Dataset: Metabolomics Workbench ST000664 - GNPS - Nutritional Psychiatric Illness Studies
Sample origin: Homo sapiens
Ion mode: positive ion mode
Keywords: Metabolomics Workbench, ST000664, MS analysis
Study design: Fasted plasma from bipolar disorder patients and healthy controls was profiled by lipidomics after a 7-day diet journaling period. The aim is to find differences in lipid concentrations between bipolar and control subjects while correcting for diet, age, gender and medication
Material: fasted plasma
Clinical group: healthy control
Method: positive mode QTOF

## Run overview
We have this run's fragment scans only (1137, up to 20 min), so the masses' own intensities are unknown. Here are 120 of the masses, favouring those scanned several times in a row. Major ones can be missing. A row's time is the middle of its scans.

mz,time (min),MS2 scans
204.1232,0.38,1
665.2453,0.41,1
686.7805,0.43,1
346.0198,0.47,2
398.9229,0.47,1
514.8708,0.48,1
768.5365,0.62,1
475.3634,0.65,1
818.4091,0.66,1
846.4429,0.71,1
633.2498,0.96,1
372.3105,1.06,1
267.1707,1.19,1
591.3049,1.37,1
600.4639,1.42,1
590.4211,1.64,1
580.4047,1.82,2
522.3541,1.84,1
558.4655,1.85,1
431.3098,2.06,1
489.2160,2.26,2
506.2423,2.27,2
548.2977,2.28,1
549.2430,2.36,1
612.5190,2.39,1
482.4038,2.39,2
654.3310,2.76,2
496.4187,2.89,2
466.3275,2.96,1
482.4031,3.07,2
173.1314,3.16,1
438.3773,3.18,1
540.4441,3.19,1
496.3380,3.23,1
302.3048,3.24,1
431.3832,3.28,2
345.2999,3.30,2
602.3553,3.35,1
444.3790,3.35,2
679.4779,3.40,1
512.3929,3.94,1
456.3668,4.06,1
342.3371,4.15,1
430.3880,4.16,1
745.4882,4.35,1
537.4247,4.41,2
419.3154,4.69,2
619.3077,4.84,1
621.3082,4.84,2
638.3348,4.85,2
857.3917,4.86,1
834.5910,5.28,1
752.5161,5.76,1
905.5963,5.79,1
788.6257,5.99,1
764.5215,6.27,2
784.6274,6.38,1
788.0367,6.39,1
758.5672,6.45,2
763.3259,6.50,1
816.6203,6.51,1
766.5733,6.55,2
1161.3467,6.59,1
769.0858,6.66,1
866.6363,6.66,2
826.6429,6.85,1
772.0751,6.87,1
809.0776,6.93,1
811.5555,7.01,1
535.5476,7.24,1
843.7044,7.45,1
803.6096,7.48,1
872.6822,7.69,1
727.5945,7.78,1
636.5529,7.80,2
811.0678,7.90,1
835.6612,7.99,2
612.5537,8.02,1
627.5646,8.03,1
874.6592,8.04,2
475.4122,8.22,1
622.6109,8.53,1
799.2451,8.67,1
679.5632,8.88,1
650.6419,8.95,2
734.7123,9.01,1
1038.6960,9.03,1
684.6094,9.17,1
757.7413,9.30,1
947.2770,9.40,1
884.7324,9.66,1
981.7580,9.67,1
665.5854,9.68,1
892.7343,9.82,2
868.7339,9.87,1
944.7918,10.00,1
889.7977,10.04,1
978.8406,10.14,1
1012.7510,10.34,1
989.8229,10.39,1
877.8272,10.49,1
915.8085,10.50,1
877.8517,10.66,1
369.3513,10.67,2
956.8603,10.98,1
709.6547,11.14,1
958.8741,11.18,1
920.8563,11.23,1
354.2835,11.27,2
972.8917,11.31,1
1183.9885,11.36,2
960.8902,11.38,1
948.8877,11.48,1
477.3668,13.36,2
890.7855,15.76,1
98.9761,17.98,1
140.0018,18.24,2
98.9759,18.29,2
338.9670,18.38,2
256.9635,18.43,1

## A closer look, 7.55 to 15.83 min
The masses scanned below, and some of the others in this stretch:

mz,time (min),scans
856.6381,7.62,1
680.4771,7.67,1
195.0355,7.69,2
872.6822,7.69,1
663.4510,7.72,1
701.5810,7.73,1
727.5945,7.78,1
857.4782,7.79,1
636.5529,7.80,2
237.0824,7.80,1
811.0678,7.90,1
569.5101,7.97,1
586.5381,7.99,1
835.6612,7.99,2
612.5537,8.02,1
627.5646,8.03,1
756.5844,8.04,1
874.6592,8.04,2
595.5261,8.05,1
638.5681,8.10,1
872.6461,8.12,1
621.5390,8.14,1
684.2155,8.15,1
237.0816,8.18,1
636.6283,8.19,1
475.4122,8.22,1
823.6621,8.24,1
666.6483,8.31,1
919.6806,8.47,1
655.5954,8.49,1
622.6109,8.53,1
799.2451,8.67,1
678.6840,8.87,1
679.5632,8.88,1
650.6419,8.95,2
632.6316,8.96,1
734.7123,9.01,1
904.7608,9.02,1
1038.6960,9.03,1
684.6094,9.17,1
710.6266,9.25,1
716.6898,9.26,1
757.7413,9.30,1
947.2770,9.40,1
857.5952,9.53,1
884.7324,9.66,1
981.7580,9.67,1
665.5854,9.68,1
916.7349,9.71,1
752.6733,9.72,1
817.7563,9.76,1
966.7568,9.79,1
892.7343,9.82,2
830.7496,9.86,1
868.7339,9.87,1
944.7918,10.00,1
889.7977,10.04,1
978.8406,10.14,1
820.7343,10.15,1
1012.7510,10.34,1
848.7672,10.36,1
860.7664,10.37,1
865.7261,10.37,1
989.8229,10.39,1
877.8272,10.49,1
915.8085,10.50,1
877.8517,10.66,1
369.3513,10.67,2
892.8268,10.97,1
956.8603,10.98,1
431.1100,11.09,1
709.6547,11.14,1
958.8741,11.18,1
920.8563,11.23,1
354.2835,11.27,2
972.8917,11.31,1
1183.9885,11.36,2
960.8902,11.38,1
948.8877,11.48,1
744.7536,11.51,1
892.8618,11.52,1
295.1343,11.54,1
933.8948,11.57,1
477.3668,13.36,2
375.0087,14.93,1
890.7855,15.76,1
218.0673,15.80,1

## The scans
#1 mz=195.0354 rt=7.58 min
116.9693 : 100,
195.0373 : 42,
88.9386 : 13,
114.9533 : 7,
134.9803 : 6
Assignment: Reads as inorganic or metal-containing ion. Estimated probability 0.80.

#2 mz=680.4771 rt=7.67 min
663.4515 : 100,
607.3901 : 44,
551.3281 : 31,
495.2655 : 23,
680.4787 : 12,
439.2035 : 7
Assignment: [M+NH4]+ of C42H63O4P; probably Tris(2,4-di-tert-butylphenyl)phosphate, CC(C)(C)c1ccc(OP(=O)(Oc2ccc(C(C)(C)C)cc2C(C)(C)C)Oc2ccc(C(C)(C)C)cc2C(C)(C)C)c(C(C)(C)C)c1 or a near isomer. Estimated probability 0.78. Likely class: Organic phosphoric acids and derivatives.
Peak formulas, by exact mass: 680.4787 precursor; 663.4515 C42H64O4P+; 607.3901 C38H56O4P+; 551.3281 C34H48O4P+; 495.2655 C30H40O4P+; 439.2035 C26H32O4P+
Candidates for C42H63O4P [M+NH4]+, with the chance of each: Tris(2,4-di-tert-butylphenyl)phosphate, CC(C)(C)c1ccc(OP(=O)(Oc2ccc(C(C)(C)C)cc2C(C)(C)C)Oc2ccc(C(C)(C)C)cc2C(C)(C)C)c(C(C)(C)C)c1, p=0.41; tris(3,5-ditert-butylphenyl) phosphate, CC(C)(C)c1cc(OP(=O)(Oc2cc(C(C)(C)C)cc(C(C)(C)C)c2)Oc2cc(C(C)(C)C)cc(C(C)(C)C)c2)cc(C(C)(C)C)c1, p=0.04; something else, p=0.55

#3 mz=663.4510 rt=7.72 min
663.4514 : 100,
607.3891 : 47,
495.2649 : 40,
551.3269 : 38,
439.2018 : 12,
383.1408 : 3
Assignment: Elutes with scan 2, and together they fit one molecule, C42H63O4P, as [M+NH4]+ there and [M+H]+ here. Putatively Tris(2,4-di-tert-butylphenyl)phosphate (C42H63O4P, [M+H]+): CC(C)(C)c1ccc(OP(=O)(Oc2ccc(C(C)(C)C)cc2C(C)(C)C)Oc2ccc(C(C)(C)C)cc2C(C)(C)C)c(C(C)(C)C)c1 A positional isomer or stereoisomer could give the same spectrum. Class: Organic phosphoric acids and derivatives.
Peak formulas, by exact mass: 663.4514 precursor; 607.3891 C38H56O4P+; 551.3269 C34H48O4P+; 495.2649 C30H40O4P+; 439.2018 C26H32O4P+; 383.1408 C22H24O4P+

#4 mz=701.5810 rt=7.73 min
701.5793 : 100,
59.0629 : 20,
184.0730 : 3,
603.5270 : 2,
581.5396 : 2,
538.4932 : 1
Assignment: Best ion formula, uncertain: C43H77N2O5+. Another ion of the same compound would help confirm this.

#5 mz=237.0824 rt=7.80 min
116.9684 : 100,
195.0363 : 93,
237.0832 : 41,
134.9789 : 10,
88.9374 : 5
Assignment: Reads as inorganic or metal-containing ion. Estimated probability 0.93.

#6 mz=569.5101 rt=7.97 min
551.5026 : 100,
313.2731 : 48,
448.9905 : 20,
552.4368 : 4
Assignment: Best ion formula, uncertain: C35H69O5+.
Peak formulas, by exact mass: 551.5026 C35H67O4+; 313.2731 C19H37O3+

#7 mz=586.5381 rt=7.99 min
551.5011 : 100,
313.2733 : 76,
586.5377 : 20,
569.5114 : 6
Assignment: Lipid: DG 16:0_16:0 (C35H68O5, [M+NH4]+).
Peak formulas, by exact mass: 586.5377 precursor; 551.5011 C35H67O4+; 313.2733 C19H37O3+

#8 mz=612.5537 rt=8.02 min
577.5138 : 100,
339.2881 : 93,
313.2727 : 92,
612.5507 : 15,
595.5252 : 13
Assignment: Composition C37H74NO5+; not identified further. Estimated probability 1.00. Likely class: Glycerolipids.
Peak formulas, by exact mass: 612.5507 precursor; 339.2881 C21H39O3+; 313.2727 C19H37O3+

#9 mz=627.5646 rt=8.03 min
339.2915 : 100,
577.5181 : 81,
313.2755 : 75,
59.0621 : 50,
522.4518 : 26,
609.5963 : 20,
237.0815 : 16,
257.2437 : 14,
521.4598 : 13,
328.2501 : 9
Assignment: Composition C37H75N2O5+; not identified further. Another ion of the same compound would help confirm this.

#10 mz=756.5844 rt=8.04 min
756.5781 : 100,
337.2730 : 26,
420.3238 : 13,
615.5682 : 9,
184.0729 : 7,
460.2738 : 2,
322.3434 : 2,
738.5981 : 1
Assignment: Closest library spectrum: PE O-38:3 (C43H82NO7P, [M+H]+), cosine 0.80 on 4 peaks; too weak to name it. Formula: undetermined. Mass differences fit C2H8NO4P to 615.5682.

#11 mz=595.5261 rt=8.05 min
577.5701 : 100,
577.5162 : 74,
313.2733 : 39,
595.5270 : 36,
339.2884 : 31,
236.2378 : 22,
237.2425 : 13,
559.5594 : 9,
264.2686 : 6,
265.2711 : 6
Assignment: Composition C37H71O5+; not identified further. This scan alone may not settle the call.

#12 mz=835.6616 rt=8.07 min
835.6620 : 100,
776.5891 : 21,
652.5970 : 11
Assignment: Best ion formula, uncertain: C47H93N2NaO6P+. This scan alone may not settle the call.

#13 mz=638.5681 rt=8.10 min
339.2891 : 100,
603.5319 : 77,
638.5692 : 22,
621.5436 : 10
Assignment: diacylglycerol; DG 18:1_18:1; C39H72O5; [M+NH4]+.
Peak formulas, by exact mass: 638.5692 precursor; 621.5436 C39H73O5+; 339.2891 C21H39O3+

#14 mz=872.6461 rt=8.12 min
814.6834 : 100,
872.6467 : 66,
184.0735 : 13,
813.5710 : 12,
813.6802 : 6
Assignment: Composition C50H92NNaO7P+; not identified further.

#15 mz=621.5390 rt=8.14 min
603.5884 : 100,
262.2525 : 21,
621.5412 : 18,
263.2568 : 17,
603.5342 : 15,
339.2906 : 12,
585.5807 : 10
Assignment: Comes out with scan 13, and together they fit one molecule, C39H72O5, as [M+NH4]+ there and [M+H]+ here. That would make the ion C39H73O5+.

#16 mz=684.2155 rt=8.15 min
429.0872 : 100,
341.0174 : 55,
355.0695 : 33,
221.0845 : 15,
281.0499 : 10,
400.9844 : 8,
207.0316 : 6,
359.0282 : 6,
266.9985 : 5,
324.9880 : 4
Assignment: Reads as siloxane background ion. Estimated probability 0.95.

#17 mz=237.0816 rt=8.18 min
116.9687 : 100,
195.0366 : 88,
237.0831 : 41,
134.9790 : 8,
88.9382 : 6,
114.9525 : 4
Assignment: Reads as inorganic or metal-containing ion. Estimated probability 0.93.

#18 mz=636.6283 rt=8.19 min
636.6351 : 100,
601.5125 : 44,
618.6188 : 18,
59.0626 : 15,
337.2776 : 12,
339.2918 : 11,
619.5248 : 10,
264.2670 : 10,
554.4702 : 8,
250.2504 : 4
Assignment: Composition C41H82NO3+; not identified further. This scan alone may not settle the call.

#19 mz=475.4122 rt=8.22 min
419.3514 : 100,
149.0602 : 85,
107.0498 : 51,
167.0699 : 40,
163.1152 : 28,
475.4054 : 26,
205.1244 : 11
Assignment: Tentatively octadecyl 3-(3-tert-butyl-4-hydroxyphenyl)propanoate, CCCCCCCCCCCCCCCCCCOC(=O)CCc1ccc(O)c(C(C)(C)C)c1 or a related isomer (C31H54O3, [M+H]+). Estimated probability 0.58. Likely class: Fatty Acyls.
Peak formulas, by exact mass: 419.3514 C27H47O3+; 205.1244 C13H17O2+; 167.0699 C9H11O3+; 149.0602 C9H9O2+; 107.0498 C7H7O+

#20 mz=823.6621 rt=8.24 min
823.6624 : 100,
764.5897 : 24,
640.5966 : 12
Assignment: [M+Na]+ of SM 41:1;O2, C46H93N2O6P. Estimated probability 0.95.
Peak formulas, by exact mass: 823.6624 precursor; 764.5897 C43H84NNaO6P+

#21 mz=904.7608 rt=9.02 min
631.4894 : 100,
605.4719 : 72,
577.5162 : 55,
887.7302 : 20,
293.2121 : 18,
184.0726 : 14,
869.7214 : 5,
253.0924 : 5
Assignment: Composition C55H102NO8+; not identified further.

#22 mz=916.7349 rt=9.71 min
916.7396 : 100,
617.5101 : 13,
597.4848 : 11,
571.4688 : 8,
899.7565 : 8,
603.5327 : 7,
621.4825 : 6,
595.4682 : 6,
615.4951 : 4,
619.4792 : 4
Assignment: Composition C59H98NO6+; not identified further. This scan alone may not settle the call.

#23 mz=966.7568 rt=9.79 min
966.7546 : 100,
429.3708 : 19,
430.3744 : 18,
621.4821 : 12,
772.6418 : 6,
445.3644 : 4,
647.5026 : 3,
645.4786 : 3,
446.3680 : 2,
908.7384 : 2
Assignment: Best ion formula, uncertain: C63H100NO6+. This scan alone may not settle the call.

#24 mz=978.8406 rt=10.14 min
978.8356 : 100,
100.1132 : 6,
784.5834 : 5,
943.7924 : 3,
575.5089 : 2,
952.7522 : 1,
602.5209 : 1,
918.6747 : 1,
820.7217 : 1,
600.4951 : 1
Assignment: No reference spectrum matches. Formula: undetermined. Small ions: 100.1132 C6H14N+.

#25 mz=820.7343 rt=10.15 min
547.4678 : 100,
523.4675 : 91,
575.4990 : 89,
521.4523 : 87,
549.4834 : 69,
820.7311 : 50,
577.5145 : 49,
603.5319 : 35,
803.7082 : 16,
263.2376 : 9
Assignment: Composition C51H98NO6+; not identified further. This scan alone may not settle the call.

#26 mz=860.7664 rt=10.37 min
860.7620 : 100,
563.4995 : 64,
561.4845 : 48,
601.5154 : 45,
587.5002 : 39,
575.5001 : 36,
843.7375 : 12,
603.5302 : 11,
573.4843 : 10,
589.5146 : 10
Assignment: Level 3: TG 51:3 | C54H98O6 | [M+NH4]+. Only the total of carbons and double bonds is known.

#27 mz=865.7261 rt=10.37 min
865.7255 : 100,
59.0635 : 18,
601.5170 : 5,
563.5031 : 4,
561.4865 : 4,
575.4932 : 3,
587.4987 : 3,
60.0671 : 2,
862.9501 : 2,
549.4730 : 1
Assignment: Appears at about the same time as scan 26, and together they fit one molecule, C54H98O6, as [M+NH4]+ there and [M+Na]+ here. So this ion is probably C54H98NaO6+.

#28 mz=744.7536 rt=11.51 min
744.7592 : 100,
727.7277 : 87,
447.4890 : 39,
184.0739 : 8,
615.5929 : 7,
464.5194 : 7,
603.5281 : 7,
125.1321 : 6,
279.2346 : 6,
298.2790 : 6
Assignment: Ion C50H98NO2+, likely [M+NH4]+ of C50H94O2; structure open.

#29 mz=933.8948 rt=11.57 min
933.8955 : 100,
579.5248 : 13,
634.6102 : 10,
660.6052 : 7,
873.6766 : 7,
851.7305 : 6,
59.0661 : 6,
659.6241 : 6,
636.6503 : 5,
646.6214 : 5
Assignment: Best ion formula, uncertain: C59H117N2O5+. Another ion of the same compound would help confirm this.

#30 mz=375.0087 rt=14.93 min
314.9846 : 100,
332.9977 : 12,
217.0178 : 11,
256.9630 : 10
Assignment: Reads as inorganic or metal-containing ion. Estimated probability 0.80.

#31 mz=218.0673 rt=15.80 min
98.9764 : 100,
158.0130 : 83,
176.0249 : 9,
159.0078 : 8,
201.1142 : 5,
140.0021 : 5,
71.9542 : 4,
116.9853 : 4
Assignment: Probably not a sample metabolite as such: calcium adduct ion, CaC5H17NO4Na+. Estimated probability 0.55.

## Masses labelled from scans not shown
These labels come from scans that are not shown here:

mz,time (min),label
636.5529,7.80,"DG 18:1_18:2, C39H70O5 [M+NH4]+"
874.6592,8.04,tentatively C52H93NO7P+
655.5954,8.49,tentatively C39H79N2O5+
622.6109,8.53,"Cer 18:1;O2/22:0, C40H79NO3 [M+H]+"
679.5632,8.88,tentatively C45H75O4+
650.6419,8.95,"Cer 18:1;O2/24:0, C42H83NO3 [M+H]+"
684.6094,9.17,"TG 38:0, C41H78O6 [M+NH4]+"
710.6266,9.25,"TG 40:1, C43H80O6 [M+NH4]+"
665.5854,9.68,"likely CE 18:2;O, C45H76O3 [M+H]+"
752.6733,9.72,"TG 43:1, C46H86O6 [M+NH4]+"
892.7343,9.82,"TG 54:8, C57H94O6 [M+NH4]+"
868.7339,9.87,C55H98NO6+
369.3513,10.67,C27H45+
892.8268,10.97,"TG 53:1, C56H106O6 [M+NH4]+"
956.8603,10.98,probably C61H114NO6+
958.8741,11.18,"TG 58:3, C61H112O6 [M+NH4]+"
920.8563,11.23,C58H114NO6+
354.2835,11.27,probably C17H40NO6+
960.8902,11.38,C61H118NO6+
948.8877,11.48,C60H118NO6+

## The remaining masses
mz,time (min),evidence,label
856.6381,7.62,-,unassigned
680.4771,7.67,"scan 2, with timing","probably [M+NH4]+ of the molecule that gives 663.4510 (putatively Tris(2,4-di-tert-butylphenyl)phosphate), usually a lab contaminant"
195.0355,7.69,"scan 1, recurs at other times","probably an inorganic or metal-containing ion (perhaps background, or a peak's tail)"
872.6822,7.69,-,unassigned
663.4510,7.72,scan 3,"putatively Tris(2,4-di-tert-butylphenyl)phosphate, C42H63O4P [M+H]+, usually a lab contaminant"
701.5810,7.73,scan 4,tentatively C43H77N2O5+
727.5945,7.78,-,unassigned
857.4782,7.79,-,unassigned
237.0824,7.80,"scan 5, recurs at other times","probably an inorganic or metal-containing ion (perhaps background, or a peak's tail)"
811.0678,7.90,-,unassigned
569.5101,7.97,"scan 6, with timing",probably [M+H]+ of the molecule that gives 586.5381 (DG 16:0_16:0)
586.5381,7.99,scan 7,"DG 16:0_16:0, C35H68O5 [M+NH4]+"
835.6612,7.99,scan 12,tentatively C47H93N2NaO6P+
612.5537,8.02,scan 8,C37H74NO5+
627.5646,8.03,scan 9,probably C37H75N2O5+
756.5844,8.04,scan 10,unassigned
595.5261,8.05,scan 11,probably C37H71O5+
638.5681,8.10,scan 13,"DG 18:1_18:1, C39H72O5 [M+NH4]+"
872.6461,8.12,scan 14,probably C50H92NNaO7P+
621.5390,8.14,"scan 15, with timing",probably [M+H]+ of the molecule that gives 638.5681 (DG 18:1_18:1)
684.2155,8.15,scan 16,probably a siloxane background ion
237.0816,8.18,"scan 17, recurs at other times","probably an inorganic or metal-containing ion (perhaps background, or a peak's tail)"
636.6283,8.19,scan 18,probably C41H82NO3+
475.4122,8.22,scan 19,"tentatively octadecyl 3-(3-tert-butyl-4-hydroxyphenyl)propanoate or an isomer, C31H54O3 [M+H]+, usually a lab contaminant"
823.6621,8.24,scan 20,"SM 41:1;O2, C46H93N2O6P [M+Na]+"
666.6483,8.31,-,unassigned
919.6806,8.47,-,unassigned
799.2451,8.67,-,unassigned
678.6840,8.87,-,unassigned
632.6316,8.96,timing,probably [M+H-H2O]+ of the molecule that gives 650.6419 (Cer 18:1;O2/24:0)
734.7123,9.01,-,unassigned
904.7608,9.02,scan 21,probably C55H102NO8+
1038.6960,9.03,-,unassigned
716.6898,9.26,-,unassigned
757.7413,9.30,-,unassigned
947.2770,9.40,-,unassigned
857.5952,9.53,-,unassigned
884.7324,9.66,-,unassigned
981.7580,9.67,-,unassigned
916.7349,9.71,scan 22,probably C59H98NO6+
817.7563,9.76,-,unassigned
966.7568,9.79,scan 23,tentatively C63H100NO6+
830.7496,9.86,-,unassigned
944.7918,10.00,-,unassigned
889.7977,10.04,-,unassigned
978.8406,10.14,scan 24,unassigned
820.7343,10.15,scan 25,probably C51H98NO6+
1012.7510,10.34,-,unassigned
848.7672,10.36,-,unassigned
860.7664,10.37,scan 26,"TG 51:3, C54H98O6 [M+NH4]+"
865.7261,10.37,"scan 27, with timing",probably [M+Na]+ of the molecule that gives 860.7664 (TG 51:3)
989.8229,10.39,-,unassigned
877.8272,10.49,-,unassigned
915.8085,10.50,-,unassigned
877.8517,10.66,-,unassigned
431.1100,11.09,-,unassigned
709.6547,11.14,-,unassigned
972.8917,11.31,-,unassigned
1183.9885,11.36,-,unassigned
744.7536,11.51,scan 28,probably C50H94O2 [M+NH4]+
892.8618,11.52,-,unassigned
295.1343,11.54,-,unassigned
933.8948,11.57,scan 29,tentatively C59H117N2O5+
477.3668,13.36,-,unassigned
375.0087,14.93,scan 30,probably an inorganic or metal-containing ion
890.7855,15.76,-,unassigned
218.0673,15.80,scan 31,probably a calcium adduct ion

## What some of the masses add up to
- At 7.72 min, 2 masses probably come from one molecule, putatively Tris(2,4-di-tert-butylphenyl)phosphate (C42H63O4P), usually a lab contaminant: 663.4510 [M+H]+ and 680.4771 [M+NH4]+.
- At 7.99 min, 2 masses probably come from one molecule, DG 16:0_16:0 (C35H68O5): 586.5381 [M+NH4]+ and 569.5101 [M+H]+.
- At 8.10 min, 2 masses probably come from one molecule, DG 18:1_18:1 (C39H72O5): 638.5681 [M+NH4]+ and 621.5390 [M+H]+.
- At 8.95 min, 2 masses probably come from one molecule, Cer 18:1;O2/24:0 (C42H83NO3): 650.6419 [M+H]+ and 632.6316 [M+H-H2O]+.
- At 10.37 min, 2 masses probably come from one molecule, TG 51:3 (C54H98O6): 860.7664 [M+NH4]+ and 865.7261 [M+Na]+.